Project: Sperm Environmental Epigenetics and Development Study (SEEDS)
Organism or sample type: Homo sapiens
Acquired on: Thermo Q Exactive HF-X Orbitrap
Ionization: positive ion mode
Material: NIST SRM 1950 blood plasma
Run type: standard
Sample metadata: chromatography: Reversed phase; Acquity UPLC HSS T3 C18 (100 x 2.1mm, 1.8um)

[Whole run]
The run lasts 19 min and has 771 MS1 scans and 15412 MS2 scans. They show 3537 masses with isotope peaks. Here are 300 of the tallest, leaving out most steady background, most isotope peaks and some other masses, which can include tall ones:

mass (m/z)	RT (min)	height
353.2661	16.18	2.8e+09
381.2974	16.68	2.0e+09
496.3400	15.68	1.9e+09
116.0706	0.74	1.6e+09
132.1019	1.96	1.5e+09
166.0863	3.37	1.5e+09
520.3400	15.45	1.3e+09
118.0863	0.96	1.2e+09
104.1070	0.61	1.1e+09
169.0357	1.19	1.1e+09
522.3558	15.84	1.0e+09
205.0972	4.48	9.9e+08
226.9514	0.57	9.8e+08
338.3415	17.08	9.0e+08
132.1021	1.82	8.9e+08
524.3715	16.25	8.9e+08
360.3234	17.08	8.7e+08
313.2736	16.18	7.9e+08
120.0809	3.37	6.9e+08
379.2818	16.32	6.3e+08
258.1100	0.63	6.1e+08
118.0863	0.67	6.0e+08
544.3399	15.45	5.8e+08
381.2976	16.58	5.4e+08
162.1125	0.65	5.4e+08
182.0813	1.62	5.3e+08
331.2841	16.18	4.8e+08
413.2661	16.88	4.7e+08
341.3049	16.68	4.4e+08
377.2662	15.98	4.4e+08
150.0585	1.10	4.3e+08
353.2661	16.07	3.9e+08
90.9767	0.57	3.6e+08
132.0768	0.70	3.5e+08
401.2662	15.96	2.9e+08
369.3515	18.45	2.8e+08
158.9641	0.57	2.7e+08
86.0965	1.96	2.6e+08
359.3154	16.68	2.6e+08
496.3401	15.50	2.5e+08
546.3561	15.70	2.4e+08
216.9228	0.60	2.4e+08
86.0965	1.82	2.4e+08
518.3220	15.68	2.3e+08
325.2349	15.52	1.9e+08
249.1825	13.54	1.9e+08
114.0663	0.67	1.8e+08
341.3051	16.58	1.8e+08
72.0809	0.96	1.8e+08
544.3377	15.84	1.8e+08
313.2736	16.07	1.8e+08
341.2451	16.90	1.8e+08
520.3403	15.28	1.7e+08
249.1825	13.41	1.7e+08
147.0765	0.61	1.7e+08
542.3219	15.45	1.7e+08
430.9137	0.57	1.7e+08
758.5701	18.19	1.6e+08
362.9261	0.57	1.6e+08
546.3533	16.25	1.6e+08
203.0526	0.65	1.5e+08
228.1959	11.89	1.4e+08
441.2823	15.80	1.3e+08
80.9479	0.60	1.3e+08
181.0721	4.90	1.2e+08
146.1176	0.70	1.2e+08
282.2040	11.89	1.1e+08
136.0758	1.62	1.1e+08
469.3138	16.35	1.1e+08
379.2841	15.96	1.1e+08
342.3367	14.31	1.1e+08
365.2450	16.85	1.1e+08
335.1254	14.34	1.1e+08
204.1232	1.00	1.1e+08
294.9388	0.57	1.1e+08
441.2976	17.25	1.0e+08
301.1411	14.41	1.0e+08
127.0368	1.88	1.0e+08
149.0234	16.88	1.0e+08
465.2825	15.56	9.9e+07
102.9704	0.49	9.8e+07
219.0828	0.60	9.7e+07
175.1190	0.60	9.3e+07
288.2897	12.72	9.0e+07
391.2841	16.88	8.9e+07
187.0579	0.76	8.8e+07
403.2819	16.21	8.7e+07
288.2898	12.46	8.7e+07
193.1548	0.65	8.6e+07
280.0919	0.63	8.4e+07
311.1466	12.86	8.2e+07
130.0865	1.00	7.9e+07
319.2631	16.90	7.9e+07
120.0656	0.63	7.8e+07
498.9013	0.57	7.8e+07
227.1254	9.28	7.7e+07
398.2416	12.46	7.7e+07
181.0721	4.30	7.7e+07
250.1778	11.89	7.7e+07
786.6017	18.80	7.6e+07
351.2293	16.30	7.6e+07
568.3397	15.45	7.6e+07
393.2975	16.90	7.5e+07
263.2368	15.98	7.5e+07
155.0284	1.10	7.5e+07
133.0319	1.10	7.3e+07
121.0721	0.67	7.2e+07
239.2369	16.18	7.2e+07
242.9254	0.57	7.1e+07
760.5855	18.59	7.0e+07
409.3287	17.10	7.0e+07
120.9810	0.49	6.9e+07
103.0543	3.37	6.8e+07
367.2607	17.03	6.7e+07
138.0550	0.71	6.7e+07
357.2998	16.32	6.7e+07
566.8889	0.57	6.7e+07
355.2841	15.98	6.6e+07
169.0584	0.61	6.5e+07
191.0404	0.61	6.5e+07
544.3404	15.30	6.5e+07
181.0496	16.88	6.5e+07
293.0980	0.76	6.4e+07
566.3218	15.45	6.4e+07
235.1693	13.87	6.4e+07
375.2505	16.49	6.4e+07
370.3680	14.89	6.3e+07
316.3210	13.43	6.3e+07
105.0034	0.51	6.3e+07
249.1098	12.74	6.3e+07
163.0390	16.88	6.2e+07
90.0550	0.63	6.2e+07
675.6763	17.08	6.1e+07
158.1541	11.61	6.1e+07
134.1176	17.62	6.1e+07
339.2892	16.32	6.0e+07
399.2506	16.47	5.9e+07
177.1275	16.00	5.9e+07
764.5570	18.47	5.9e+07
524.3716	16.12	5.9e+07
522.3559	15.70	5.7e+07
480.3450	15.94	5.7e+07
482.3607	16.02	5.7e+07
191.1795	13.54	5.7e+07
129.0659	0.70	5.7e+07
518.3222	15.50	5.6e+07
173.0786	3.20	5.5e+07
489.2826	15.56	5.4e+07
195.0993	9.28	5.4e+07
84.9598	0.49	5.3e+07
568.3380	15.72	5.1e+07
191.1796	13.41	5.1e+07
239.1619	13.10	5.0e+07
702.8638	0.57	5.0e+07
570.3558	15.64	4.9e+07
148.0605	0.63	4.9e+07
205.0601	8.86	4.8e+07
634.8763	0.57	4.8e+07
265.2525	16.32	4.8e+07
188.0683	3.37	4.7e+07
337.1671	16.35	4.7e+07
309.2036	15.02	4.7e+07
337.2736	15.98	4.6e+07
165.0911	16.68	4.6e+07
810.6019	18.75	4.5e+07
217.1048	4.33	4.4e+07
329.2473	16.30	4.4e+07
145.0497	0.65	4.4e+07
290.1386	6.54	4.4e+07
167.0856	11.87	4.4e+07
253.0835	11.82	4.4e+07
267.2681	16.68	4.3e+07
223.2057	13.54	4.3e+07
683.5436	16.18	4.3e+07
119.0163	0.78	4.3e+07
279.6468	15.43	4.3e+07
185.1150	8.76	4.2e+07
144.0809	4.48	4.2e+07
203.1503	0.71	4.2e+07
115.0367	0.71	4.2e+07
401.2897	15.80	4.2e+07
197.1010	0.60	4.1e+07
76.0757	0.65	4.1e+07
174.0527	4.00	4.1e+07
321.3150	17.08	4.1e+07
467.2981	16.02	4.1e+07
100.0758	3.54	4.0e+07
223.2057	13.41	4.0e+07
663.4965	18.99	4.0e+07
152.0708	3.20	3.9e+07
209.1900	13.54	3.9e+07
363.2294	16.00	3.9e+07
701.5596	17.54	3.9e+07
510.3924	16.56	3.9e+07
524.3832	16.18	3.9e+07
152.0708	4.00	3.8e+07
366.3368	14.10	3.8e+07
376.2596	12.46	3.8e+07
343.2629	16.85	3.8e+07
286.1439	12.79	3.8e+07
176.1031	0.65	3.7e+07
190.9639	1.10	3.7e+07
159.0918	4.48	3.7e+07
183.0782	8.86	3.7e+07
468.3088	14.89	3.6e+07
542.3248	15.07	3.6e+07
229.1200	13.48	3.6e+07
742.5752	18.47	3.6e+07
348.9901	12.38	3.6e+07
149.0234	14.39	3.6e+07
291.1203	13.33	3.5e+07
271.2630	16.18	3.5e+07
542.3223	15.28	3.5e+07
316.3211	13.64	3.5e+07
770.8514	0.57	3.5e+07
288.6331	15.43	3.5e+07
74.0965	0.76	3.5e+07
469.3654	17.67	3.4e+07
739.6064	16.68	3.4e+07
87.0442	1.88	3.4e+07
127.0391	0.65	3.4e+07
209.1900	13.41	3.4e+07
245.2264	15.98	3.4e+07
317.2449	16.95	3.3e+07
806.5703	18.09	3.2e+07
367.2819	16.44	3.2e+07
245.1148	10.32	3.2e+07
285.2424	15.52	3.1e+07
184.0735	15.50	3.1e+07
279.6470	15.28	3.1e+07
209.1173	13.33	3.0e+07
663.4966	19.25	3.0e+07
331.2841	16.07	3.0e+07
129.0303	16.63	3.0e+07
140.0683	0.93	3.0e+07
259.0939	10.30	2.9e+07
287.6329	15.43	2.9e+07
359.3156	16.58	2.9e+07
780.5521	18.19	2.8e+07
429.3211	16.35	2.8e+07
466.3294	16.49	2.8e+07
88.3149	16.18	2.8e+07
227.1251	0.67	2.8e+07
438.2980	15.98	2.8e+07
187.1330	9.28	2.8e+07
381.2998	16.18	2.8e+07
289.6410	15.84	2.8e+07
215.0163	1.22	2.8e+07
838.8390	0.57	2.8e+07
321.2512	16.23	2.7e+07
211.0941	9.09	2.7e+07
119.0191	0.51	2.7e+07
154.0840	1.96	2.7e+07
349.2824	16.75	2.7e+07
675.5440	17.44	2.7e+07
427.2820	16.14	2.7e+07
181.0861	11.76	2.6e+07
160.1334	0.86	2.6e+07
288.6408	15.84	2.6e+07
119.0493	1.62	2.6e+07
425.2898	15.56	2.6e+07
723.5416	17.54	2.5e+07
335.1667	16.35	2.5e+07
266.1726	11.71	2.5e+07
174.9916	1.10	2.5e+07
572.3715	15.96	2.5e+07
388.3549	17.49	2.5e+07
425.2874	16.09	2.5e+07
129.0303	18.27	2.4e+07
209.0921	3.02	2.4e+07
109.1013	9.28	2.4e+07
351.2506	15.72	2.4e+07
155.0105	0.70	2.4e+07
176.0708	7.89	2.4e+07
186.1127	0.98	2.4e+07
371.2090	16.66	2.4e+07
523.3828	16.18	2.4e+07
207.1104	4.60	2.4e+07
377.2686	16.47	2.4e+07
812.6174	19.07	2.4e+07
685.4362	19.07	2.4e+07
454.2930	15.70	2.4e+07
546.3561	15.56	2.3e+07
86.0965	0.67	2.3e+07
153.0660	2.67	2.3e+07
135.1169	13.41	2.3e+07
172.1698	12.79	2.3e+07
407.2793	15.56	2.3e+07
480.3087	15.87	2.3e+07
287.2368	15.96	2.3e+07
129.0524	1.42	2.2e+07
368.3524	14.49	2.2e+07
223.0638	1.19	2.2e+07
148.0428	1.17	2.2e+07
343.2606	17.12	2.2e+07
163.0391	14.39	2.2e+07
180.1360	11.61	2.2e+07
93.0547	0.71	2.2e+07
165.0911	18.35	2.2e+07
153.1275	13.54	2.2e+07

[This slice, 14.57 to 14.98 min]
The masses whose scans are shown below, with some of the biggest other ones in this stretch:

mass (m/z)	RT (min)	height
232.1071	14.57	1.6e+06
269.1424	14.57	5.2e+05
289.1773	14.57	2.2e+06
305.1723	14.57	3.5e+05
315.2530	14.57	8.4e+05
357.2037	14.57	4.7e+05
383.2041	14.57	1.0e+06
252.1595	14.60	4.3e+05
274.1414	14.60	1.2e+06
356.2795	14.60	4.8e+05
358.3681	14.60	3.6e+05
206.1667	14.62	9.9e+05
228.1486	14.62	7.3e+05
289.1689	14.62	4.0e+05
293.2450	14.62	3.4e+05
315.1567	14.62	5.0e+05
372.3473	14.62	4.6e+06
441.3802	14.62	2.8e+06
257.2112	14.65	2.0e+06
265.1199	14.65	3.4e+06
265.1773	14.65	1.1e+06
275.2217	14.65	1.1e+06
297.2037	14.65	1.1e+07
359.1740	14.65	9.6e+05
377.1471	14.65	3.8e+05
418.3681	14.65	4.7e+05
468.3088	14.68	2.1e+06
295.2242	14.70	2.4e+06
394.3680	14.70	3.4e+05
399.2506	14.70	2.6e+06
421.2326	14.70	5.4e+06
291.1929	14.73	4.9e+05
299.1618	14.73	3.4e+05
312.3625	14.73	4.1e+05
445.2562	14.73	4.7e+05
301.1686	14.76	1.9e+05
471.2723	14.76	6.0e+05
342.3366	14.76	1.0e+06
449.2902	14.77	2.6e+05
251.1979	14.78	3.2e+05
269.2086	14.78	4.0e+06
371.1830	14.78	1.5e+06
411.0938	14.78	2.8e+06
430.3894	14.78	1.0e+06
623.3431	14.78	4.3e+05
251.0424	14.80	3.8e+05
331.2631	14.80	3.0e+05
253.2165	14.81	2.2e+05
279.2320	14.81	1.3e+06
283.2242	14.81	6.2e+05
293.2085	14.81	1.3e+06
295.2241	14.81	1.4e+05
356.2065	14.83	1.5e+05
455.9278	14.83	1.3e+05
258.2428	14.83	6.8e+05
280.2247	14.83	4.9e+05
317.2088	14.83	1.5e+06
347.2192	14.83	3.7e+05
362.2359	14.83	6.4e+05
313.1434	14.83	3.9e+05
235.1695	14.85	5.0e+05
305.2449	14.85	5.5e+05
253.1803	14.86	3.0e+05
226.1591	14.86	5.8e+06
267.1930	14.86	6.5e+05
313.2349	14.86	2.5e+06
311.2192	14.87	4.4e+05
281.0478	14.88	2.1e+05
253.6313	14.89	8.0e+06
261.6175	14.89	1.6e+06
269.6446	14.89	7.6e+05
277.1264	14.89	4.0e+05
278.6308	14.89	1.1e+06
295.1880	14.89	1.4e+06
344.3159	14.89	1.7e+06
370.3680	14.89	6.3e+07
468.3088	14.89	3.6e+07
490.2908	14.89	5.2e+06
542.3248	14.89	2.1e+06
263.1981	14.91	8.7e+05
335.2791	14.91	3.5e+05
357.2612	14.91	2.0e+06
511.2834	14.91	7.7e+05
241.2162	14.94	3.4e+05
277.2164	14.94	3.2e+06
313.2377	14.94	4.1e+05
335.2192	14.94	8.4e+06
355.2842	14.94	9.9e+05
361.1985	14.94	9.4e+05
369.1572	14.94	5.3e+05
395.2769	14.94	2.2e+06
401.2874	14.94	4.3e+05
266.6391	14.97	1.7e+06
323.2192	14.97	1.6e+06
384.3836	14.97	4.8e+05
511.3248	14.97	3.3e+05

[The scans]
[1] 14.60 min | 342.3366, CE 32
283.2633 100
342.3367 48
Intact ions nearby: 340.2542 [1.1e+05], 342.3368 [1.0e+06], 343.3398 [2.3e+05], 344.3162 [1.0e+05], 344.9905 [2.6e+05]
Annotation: Tentatively hexadecanoylcholine, CCCCCCCCCCCCCCCC(=O)OCC[N+](C)(C)C or a related isomer (C21H44NO2, [M]+). Class: Organonitrogen compounds.
Peak assignments: 283.2633: C18H35O2+ loss of C3H9N | 342.3367: C21H44NO2+ precursor
Candidates for C21H44NO2 [M]+, with the chance of each: hexadecanoylcholine, CCCCCCCCCCCCCCCC(=O)OCC[N+](C)(C)C: 41% | not listed: 59%

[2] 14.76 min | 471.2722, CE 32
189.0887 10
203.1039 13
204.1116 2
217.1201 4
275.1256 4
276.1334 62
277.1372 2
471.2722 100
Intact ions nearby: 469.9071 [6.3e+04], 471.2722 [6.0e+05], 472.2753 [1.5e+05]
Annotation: Best ion formula, uncertain: C26H40NaO6+.
Peak assignments: 189.0887: C10H14NaO2+ | 203.1039: C11H16NaO2+ | 217.1201: C12H18NaO2+ | 275.1256: C14H20NaO4+ loss of C12H20O2 | 276.1334: C14H21NaO4+• | 471.2722: C26H40NaO6+ precursor

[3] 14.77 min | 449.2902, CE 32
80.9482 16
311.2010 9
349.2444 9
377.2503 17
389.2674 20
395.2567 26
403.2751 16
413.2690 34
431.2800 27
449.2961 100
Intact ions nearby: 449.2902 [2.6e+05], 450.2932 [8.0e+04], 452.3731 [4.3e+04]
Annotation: Precursor loses H2O to 431.2800, 2 H2O to 413.2690. Candidate ion formulas, none certain: C27H37N4O2+ 0.09.

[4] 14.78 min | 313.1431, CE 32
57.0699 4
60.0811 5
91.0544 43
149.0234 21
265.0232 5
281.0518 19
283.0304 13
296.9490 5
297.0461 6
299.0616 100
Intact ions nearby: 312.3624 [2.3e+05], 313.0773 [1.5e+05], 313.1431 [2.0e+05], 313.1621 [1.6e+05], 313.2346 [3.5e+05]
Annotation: Low-mass fragments fit 91.0544 C7H7+, 60.0811 C3H10N+. Possible markers: 91.0544 (benzyl or tropylium). The spectrum may be mixed.

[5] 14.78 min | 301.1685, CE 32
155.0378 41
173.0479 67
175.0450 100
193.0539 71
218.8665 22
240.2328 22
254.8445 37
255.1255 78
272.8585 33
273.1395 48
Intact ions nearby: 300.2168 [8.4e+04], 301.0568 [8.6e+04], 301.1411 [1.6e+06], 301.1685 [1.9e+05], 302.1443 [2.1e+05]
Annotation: Best ion formula, uncertain: C12H28O6P+. What was isolated is the M+2 isotope of that ion. The spectrum may be mixed.

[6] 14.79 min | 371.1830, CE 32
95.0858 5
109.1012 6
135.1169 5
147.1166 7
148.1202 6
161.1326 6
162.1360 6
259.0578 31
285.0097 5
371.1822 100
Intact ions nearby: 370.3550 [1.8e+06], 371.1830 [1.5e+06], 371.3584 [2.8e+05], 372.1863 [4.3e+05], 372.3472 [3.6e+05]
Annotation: Best ion formula, uncertain: C20H28NaO5+.
Peak assignments: 95.0858: C7H11+ | 109.1012: C8H13+ | 135.1169: C10H15+ | 147.1166: C11H15+ | 161.1326: C12H17+ | 259.0578: C12H12NaO5+ loss of C8H16 | 371.1822: C20H28NaO5+ precursor

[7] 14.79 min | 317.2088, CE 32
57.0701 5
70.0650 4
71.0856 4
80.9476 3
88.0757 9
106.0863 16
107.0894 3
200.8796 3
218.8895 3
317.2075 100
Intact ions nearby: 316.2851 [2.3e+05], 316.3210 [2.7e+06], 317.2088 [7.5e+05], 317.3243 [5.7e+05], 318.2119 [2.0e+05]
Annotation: Low-mass fragments fit 106.0863 C4H12NO2+, 88.0757 C4H10NO+, 71.0856 C5H11+, 70.0650 C4H8N+, 57.0701 C4H9+. Possible markers: 70.0650 (proline immonium).

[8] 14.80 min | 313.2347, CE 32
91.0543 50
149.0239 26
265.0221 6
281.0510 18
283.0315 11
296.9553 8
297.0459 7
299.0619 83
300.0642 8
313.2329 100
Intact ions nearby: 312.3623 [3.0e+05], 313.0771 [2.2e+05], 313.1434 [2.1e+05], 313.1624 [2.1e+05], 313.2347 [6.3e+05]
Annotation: Low-mass fragments fit 91.0543 C7H7+. Possible markers: 91.0543 (benzyl or tropylium). The spectrum may be mixed.

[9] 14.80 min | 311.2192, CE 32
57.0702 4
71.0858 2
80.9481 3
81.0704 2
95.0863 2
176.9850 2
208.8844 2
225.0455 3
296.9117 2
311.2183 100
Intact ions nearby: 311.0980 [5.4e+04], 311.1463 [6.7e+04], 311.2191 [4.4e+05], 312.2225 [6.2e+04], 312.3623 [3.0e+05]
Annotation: Best ion formula, uncertain: C16H32NaO4+. This scan alone may not settle the call.

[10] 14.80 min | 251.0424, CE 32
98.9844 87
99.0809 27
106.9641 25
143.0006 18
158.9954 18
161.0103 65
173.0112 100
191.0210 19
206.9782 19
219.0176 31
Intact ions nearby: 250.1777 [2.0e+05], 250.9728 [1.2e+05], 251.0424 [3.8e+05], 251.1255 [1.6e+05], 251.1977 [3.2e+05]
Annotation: Likely metal adduct ion. The spectrum may be mixed.

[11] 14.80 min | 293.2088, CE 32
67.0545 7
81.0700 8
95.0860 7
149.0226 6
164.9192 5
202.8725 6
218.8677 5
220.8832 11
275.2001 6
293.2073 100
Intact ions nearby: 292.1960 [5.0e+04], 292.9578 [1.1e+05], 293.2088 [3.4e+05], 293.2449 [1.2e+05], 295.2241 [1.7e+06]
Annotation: Best ion formula, uncertain: C16H30NaO3+. This ion alone may not settle the call. The spectrum may be mixed.

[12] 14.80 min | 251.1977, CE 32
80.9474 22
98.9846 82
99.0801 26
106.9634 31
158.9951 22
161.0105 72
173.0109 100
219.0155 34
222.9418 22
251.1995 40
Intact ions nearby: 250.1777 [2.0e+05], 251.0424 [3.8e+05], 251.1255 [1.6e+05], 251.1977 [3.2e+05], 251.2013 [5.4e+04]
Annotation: Low-mass fragments fit 99.0801 C6H11O+. The spectrum may be mixed.

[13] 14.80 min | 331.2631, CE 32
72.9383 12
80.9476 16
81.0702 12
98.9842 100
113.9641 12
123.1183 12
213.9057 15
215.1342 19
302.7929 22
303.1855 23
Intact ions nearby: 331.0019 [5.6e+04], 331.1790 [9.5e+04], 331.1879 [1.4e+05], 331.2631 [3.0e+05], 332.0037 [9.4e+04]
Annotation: Composition C22H35O2+; not identified further. This scan alone may not settle the call. The spectrum may be mixed.

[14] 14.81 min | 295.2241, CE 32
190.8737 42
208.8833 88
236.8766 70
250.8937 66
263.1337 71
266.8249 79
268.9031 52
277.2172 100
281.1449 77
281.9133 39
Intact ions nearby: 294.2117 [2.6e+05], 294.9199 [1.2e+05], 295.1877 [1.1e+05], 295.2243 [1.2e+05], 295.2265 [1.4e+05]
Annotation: No annotation. The spectrum may be mixed.

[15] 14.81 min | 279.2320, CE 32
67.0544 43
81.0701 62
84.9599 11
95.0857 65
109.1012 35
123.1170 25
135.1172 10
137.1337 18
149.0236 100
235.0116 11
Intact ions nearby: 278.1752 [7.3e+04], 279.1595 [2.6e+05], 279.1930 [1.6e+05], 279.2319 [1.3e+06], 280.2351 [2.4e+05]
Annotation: Low-mass fragments fit 135.1172 C10H15+, 123.1170 C9H15+, 109.1012 C8H13+, 95.0857 C7H11+, 81.0701 C6H9+, 67.0544 C5H7+.

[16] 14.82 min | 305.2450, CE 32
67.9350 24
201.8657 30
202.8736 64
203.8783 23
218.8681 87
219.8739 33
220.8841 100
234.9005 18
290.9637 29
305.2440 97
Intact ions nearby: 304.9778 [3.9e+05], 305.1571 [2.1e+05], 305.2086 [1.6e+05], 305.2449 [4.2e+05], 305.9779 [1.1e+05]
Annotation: Composition C18H34NaO2+; not identified further. This ion alone may not settle the call. Much of the strong signal is not assigned to this ion. The spectrum may be mixed.

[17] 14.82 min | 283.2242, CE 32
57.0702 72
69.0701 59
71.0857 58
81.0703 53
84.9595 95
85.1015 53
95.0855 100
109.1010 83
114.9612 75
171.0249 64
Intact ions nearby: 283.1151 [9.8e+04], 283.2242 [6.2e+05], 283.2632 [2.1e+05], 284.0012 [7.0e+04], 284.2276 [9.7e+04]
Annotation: Low-mass fragments fit 85.1015 C6H13+, 81.0703 C6H9+, 71.0857 C5H11+, 69.0701 C5H9+, 57.0702 C4H9+.

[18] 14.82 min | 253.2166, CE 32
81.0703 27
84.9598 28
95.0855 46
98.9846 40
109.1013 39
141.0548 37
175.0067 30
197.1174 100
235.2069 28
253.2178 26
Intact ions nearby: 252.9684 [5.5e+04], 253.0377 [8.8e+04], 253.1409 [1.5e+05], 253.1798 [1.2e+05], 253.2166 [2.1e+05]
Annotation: Best ion formula, uncertain: C16H29O2+. The call may need more than this one scan. The spectrum may be mixed.

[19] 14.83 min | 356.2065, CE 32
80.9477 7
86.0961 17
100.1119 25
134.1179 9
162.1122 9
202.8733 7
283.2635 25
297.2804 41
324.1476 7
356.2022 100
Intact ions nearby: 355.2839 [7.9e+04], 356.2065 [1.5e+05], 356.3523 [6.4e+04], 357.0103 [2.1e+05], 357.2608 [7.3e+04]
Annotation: Low-mass fragments fit 134.1179 C6H16NO2+, 100.1119 C6H14N+, 86.0961 C5H12N+. Possible markers: 86.0961 (leucine or isoleucine immonium).

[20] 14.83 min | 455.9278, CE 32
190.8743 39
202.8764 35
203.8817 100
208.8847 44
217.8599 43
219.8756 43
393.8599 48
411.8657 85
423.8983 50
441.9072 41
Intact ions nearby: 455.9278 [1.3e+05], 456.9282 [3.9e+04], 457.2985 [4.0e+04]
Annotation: Likely inorganic or metal-containing ion.

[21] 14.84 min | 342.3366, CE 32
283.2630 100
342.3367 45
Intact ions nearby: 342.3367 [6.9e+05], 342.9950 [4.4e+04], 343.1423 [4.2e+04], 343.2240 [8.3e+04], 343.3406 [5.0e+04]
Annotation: Tentatively hexadecanoylcholine, CCCCCCCCCCCCCCCC(=O)OCC[N+](C)(C)C or a related isomer (C21H44NO2, [M]+). Class: Organonitrogen compounds.
Peak assignments: 283.2630: C18H35O2+ loss of C3H9N | 342.3367: C21H44NO2+ precursor
Candidates for C21H44NO2 [M]+, with the chance of each: hexadecanoylcholine, CCCCCCCCCCCCCCCC(=O)OCC[N+](C)(C)C: 41% | not listed: 59%

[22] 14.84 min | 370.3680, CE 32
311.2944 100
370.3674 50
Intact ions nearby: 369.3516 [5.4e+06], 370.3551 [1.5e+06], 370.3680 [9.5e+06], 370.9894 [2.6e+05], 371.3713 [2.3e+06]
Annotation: [M]+ of C23H48NO2; probably Choline stearate, CCCCCCCCCCCCCCCCCC(=O)OCC[N+](C)(C)C or a near isomer.
Peak assignments: 311.2944: C20H39O2+ loss of C3H9N | 370.3674: C23H48NO2+ precursor

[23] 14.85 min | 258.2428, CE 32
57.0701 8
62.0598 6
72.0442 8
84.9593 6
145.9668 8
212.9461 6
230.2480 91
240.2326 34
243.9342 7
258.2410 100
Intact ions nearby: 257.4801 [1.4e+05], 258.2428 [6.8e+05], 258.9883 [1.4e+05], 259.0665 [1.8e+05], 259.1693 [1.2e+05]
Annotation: Precursor loses H2O to 240.2326, CO to 230.2480. Candidate ion formulas, none certain: C15H32NO2+ 0.96. Top candidate: [M+H]+ of C15H31NO2. If C15H32NO2+: peaks explained: 240.2326 C15H30NO+, 230.2480 C14H32NO+, 72.0442 C3H6NO+, 62.0598 C2H8NO+, 57.0701 C4H9+.

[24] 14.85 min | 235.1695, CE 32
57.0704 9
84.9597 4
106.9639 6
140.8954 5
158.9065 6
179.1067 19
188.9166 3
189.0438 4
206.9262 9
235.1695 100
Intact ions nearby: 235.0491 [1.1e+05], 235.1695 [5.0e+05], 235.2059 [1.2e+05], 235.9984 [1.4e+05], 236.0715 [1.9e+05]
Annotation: Composition C15H23O2+; not identified further.

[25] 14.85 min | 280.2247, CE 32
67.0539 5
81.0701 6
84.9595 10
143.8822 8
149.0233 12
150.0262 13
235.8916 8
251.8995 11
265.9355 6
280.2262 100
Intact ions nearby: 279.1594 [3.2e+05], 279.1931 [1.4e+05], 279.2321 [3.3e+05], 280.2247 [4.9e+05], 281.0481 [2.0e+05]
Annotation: Composition C15H31NNaO2+; not identified further. This ion alone may not settle the call.

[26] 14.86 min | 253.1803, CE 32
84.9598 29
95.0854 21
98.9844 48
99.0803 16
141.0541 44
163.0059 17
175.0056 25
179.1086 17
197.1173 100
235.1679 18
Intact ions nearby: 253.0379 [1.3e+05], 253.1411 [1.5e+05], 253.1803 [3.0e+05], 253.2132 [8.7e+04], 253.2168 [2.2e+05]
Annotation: Best ion formula, uncertain: C15H25O3+. The spectrum may be mixed.
Peak assignments: 95.0854: C7H11+ loss of C8H14O3 | 99.0803: C6H11O+ loss of C9H14O2 | 141.0541: C7H9O3+ loss of C8H16 | 197.1173: C11H17O3+ loss of C4H8

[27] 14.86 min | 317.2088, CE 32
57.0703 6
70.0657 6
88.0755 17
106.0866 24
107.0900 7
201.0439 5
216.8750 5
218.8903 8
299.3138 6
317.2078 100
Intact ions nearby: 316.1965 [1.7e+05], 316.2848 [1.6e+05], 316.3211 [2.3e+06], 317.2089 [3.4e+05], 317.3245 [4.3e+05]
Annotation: Low-mass fragments fit 106.0866 C4H12NO2+, 88.0755 C4H10NO+, 70.0657 C4H8N+, 57.0703 C4H9+. Possible markers: 70.0657 (proline immonium). The spectrum may be mixed.

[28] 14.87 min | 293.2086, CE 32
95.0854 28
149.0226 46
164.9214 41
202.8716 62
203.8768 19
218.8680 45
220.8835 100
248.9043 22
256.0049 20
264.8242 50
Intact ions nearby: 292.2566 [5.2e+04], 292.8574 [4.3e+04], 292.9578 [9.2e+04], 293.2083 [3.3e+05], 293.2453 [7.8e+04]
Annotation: Likely inorganic or metal-containing ion.

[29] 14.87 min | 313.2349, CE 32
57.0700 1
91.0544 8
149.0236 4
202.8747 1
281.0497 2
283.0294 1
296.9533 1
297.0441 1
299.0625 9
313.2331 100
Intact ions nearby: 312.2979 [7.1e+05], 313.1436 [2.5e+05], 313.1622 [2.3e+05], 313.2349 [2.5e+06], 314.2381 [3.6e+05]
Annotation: Low-mass fragments fit 91.0544 C7H7+, 57.0700 C4H9+. Possible markers: 91.0544 (benzyl or tropylium).

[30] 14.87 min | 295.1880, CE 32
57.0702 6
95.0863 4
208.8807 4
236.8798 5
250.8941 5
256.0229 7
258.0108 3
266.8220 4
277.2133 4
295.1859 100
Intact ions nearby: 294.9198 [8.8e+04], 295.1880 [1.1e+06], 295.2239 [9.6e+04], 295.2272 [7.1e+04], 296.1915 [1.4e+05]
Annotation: Likely inorganic or metal-containing ion. This scan alone may not settle the call.

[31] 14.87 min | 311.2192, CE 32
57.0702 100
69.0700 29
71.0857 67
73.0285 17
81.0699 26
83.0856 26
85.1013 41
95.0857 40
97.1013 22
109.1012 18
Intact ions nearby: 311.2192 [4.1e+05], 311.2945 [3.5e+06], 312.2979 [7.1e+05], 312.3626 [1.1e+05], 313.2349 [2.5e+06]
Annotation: Best ion formula, uncertain: C16H32NaO4+. Class: Glycerolipids. The spectrum may be mixed.
Peak assignments: 57.0702: C4H9+ | 69.0700: C5H9+ | 71.0857: C5H11+ | 73.0285: C3H5O2+ | 81.0699: C6H9+ | 83.0856: C6H11+ | 85.1013: C6H13+ | 95.0857: C7H11+ | 97.1013: C7H13+ | 109.1012: C8H13+

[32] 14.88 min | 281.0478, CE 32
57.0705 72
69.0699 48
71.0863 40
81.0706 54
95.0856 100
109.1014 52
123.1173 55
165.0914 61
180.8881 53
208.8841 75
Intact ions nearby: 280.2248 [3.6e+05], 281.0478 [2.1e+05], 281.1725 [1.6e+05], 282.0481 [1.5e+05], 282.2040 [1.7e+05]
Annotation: Likely inorganic or metal-containing ion. This scan alone may not settle the call. The spectrum may be mixed.

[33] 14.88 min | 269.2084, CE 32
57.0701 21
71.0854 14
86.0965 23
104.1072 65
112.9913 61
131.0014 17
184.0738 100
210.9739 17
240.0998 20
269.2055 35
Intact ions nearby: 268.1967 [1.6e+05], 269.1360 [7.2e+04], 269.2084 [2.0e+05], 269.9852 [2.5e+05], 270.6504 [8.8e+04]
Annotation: Low-mass fragments fit 104.1072 C5H14NO+, 71.0854 C5H11+, 57.0701 C4H9+. Possible markers: 104.1072 (choline).

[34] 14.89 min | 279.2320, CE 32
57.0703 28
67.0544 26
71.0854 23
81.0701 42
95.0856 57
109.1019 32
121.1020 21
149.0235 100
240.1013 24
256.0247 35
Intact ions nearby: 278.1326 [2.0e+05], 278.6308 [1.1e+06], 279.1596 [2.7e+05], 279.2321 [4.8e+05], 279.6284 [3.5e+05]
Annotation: Low-mass fragments fit 95.0856 C7H11+, 81.0701 C6H9+, 71.0854 C5H11+, 67.0544 C5H7+, 57.0703 C4H9+. The spectrum may be mixed.

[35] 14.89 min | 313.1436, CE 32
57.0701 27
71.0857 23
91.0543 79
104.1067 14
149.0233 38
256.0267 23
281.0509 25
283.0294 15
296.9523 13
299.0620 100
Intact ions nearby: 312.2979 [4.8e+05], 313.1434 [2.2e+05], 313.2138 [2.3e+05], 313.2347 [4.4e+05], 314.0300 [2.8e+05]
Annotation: Low-mass fragments fit 104.1067 C5H14NO+, 91.0543 C7H7+, 71.0857 C5H11+, 57.0701 C4H9+. Possible markers: 91.0543 (benzyl or tropylium). The spectrum may be mixed.

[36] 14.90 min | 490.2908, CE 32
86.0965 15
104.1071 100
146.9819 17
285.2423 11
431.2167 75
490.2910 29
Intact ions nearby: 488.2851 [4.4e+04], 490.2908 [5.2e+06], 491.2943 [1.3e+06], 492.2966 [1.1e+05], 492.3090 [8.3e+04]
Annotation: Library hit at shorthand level: LPC 14:0 | C22H46NO7P | [M+Na]+. The spectrum gives chain length, not branching or attachment site.
Peak assignments: 86.0965: C5H12N+ | 104.1071: C5H14NO+ | 146.9819: C2H5NaO4P+ | 285.2423: C17H33O3+ | 431.2167: C19H37NaO7P+ loss of C3H9N | 490.2910: C22H46NNaO7P+ precursor

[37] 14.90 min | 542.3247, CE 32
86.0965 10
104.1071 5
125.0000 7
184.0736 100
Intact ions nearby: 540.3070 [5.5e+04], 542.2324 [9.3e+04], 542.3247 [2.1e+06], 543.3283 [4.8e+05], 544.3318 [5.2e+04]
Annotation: Lipid: LPC 20:5 (C28H48NO7P, [M+H]+).
Peak assignments: 86.0965: C5H12N+ | 104.1071: C5H14NO+ | 125.0000: C2H6O4P+ | 184.0736: C5H15NO4P+

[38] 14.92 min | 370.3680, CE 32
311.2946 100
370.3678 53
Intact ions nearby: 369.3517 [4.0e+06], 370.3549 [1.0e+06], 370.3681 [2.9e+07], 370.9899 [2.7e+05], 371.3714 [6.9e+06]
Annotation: [M]+ of C23H48NO2; probably Choline stearate, CCCCCCCCCCCCCCCCCC(=O)OCC[N+](C)(C)C or a near isomer. Class: Organonitrogen compounds.
Peak assignments: 311.2946: C20H39O2+ loss of C3H9N | 370.3678: C23H48NO2+ precursor

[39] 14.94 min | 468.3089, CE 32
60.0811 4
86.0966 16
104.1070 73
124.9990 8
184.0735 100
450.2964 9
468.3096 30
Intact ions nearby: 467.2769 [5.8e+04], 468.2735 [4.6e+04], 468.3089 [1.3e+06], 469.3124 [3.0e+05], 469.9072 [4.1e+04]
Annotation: Comes out with scan 36, and the two masses fit one molecule, C22H46NO7P, as [M+Na]+ there and [M+H]+ here. LPC 14:0, C22H46NO7P, [M+H]+; lysophosphatidylcholine by its class-specific fragments. Branching and the place of the chain on the backbone are not determined.
Peak assignments: 86.0966: C5H12N+ | 104.1070: C5H14NO+ | 124.9990: C2H6O4P+ | 184.0735: C5H15NO4P+ | 468.3096: C22H47NO7P+ precursor

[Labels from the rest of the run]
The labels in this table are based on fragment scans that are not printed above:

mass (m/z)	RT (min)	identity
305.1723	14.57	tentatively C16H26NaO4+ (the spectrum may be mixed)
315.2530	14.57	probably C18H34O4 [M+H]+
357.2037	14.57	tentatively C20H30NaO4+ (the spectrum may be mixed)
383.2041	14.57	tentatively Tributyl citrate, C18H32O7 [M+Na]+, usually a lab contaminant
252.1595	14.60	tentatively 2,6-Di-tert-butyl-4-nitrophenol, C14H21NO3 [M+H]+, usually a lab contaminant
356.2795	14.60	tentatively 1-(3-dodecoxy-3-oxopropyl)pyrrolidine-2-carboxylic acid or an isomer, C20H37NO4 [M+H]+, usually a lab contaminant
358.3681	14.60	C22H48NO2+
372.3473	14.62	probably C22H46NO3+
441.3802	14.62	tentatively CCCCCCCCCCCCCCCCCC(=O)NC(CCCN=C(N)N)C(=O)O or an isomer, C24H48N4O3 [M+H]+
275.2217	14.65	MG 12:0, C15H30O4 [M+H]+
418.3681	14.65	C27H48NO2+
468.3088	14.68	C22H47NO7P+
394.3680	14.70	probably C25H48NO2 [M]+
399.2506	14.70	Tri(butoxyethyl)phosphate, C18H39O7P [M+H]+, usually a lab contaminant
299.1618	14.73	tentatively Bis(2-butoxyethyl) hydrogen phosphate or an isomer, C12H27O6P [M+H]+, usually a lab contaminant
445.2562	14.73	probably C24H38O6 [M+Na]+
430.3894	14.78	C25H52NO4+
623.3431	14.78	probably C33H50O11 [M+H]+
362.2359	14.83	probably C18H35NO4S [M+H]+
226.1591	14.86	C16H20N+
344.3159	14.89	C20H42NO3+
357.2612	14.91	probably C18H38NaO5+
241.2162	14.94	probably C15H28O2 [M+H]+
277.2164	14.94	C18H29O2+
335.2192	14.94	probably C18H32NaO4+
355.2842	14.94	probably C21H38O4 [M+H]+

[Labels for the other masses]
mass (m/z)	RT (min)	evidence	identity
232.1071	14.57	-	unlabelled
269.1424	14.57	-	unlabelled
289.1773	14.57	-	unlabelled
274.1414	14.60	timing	probably [M+Na]+ of the molecule that gives 252.1595 (tentatively 2,6-Di-tert-butyl-4-nitrophenol), usually a lab contaminant
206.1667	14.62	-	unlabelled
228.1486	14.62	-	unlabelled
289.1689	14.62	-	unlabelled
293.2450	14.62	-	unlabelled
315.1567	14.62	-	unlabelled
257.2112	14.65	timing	probably [M+H-H2O]+ of the molecule that gives 275.2217 (MG 12:0)
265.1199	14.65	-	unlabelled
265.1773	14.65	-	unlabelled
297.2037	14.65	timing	probably [M+Na]+ of the molecule that gives 275.2217 (MG 12:0)
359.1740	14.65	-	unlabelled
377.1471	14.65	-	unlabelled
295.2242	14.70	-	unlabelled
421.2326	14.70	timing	probably [M+Na]+ of the molecule that gives 399.2506 (Tri(butoxyethyl)phosphate), usually a lab contaminant
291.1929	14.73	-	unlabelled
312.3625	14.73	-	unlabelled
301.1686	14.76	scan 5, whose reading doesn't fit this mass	unlabelled
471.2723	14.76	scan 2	tentatively C26H40NaO6+
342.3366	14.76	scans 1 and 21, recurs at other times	tentatively hexadecanoylcholine or an isomer, C21H44NO2 [M]+ (perhaps background, or a peak's tail)
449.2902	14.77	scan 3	unlabelled
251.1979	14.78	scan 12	unlabelled
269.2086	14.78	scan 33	unlabelled
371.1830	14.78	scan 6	tentatively C20H28NaO5+
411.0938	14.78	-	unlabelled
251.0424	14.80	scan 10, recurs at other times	probably a metal adduct ion (perhaps background, or a peak's tail)
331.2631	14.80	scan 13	probably C22H35O2+ (the spectrum may be mixed)
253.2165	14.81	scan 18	tentatively C16H29O2+ (the spectrum may be mixed)
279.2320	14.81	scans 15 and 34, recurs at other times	unlabelled (perhaps background, or a peak's tail)
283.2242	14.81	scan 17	unlabelled
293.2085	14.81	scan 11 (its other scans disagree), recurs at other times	tentatively C16H30NaO3+ (the spectrum may be mixed) (perhaps background, or a peak's tail)
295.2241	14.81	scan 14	unlabelled
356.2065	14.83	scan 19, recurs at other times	unlabelled (perhaps background, or a peak's tail)
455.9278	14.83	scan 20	probably an inorganic or metal-containing ion
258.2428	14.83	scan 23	unlabelled
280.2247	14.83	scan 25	probably C15H31NNaO2+
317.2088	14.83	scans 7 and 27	unlabelled
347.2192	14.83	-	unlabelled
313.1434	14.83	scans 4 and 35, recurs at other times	unlabelled (perhaps background, or a peak's tail)
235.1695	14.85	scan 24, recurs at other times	probably C15H23O2+ (perhaps background, or a peak's tail)
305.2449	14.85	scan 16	probably C18H34NaO2+ (the spectrum may be mixed)
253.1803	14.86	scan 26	tentatively C15H25O3+ (the spectrum may be mixed)
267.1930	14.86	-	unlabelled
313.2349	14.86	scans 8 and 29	unlabelled
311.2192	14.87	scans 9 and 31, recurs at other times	tentatively C16H32NaO4+ (perhaps background, or a peak's tail)
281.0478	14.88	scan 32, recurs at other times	probably an inorganic or metal-containing ion (perhaps background, or a peak's tail)
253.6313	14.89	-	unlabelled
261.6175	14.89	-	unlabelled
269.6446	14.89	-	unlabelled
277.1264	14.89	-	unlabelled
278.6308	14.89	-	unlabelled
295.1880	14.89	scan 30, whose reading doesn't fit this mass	unlabelled
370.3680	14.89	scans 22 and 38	likely Choline stearate or an isomer, C23H48NO2 [M]+
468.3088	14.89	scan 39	LPC 14:0, C22H46NO7P [M+H]+
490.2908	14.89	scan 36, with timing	probably [M+Na]+ of the molecule that gives 468.3088 (LPC 14:0)
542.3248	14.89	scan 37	LPC 20:5, C28H48NO7P [M+H]+
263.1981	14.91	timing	probably [M+Na]+ of the molecule that gives 241.2162 (C15H28O2)
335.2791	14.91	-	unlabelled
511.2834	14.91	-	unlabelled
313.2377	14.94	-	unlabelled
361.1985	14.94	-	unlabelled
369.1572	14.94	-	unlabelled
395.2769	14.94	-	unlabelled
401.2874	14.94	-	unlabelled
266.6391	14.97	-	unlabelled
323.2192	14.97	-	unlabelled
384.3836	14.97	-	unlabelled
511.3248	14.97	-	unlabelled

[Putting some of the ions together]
- At 14.60 min, 2 masses probably come from one molecule, tentatively 2,6-Di-tert-butyl-4-nitrophenol (C14H21NO3), usually a lab contaminant: 252.1595 [M+H]+ and 274.1414 [M+Na]+.
- At 14.65 min, 3 masses probably come from one molecule, MG 12:0 (C15H30O4): 275.2217 [M+H]+, 297.2037 [M+Na]+ and 257.2112 [M+H-H2O]+.
- At 14.70 min, 2 masses probably come from one molecule, Tri(butoxyethyl)phosphate (C18H39O7P), usually a lab contaminant: 399.2506 [M+H]+ and 421.2326 [M+Na]+.
- At 14.89 min, 2 masses probably come from one molecule, LPC 14:0 (C22H46NO7P): 468.3088 [M+H]+ and 490.2908 [M+Na]+.
- At 14.94 min, 2 masses probably come from one molecule, C15H28O2: 241.2162 [M+H]+ and 263.1981 [M+Na]+.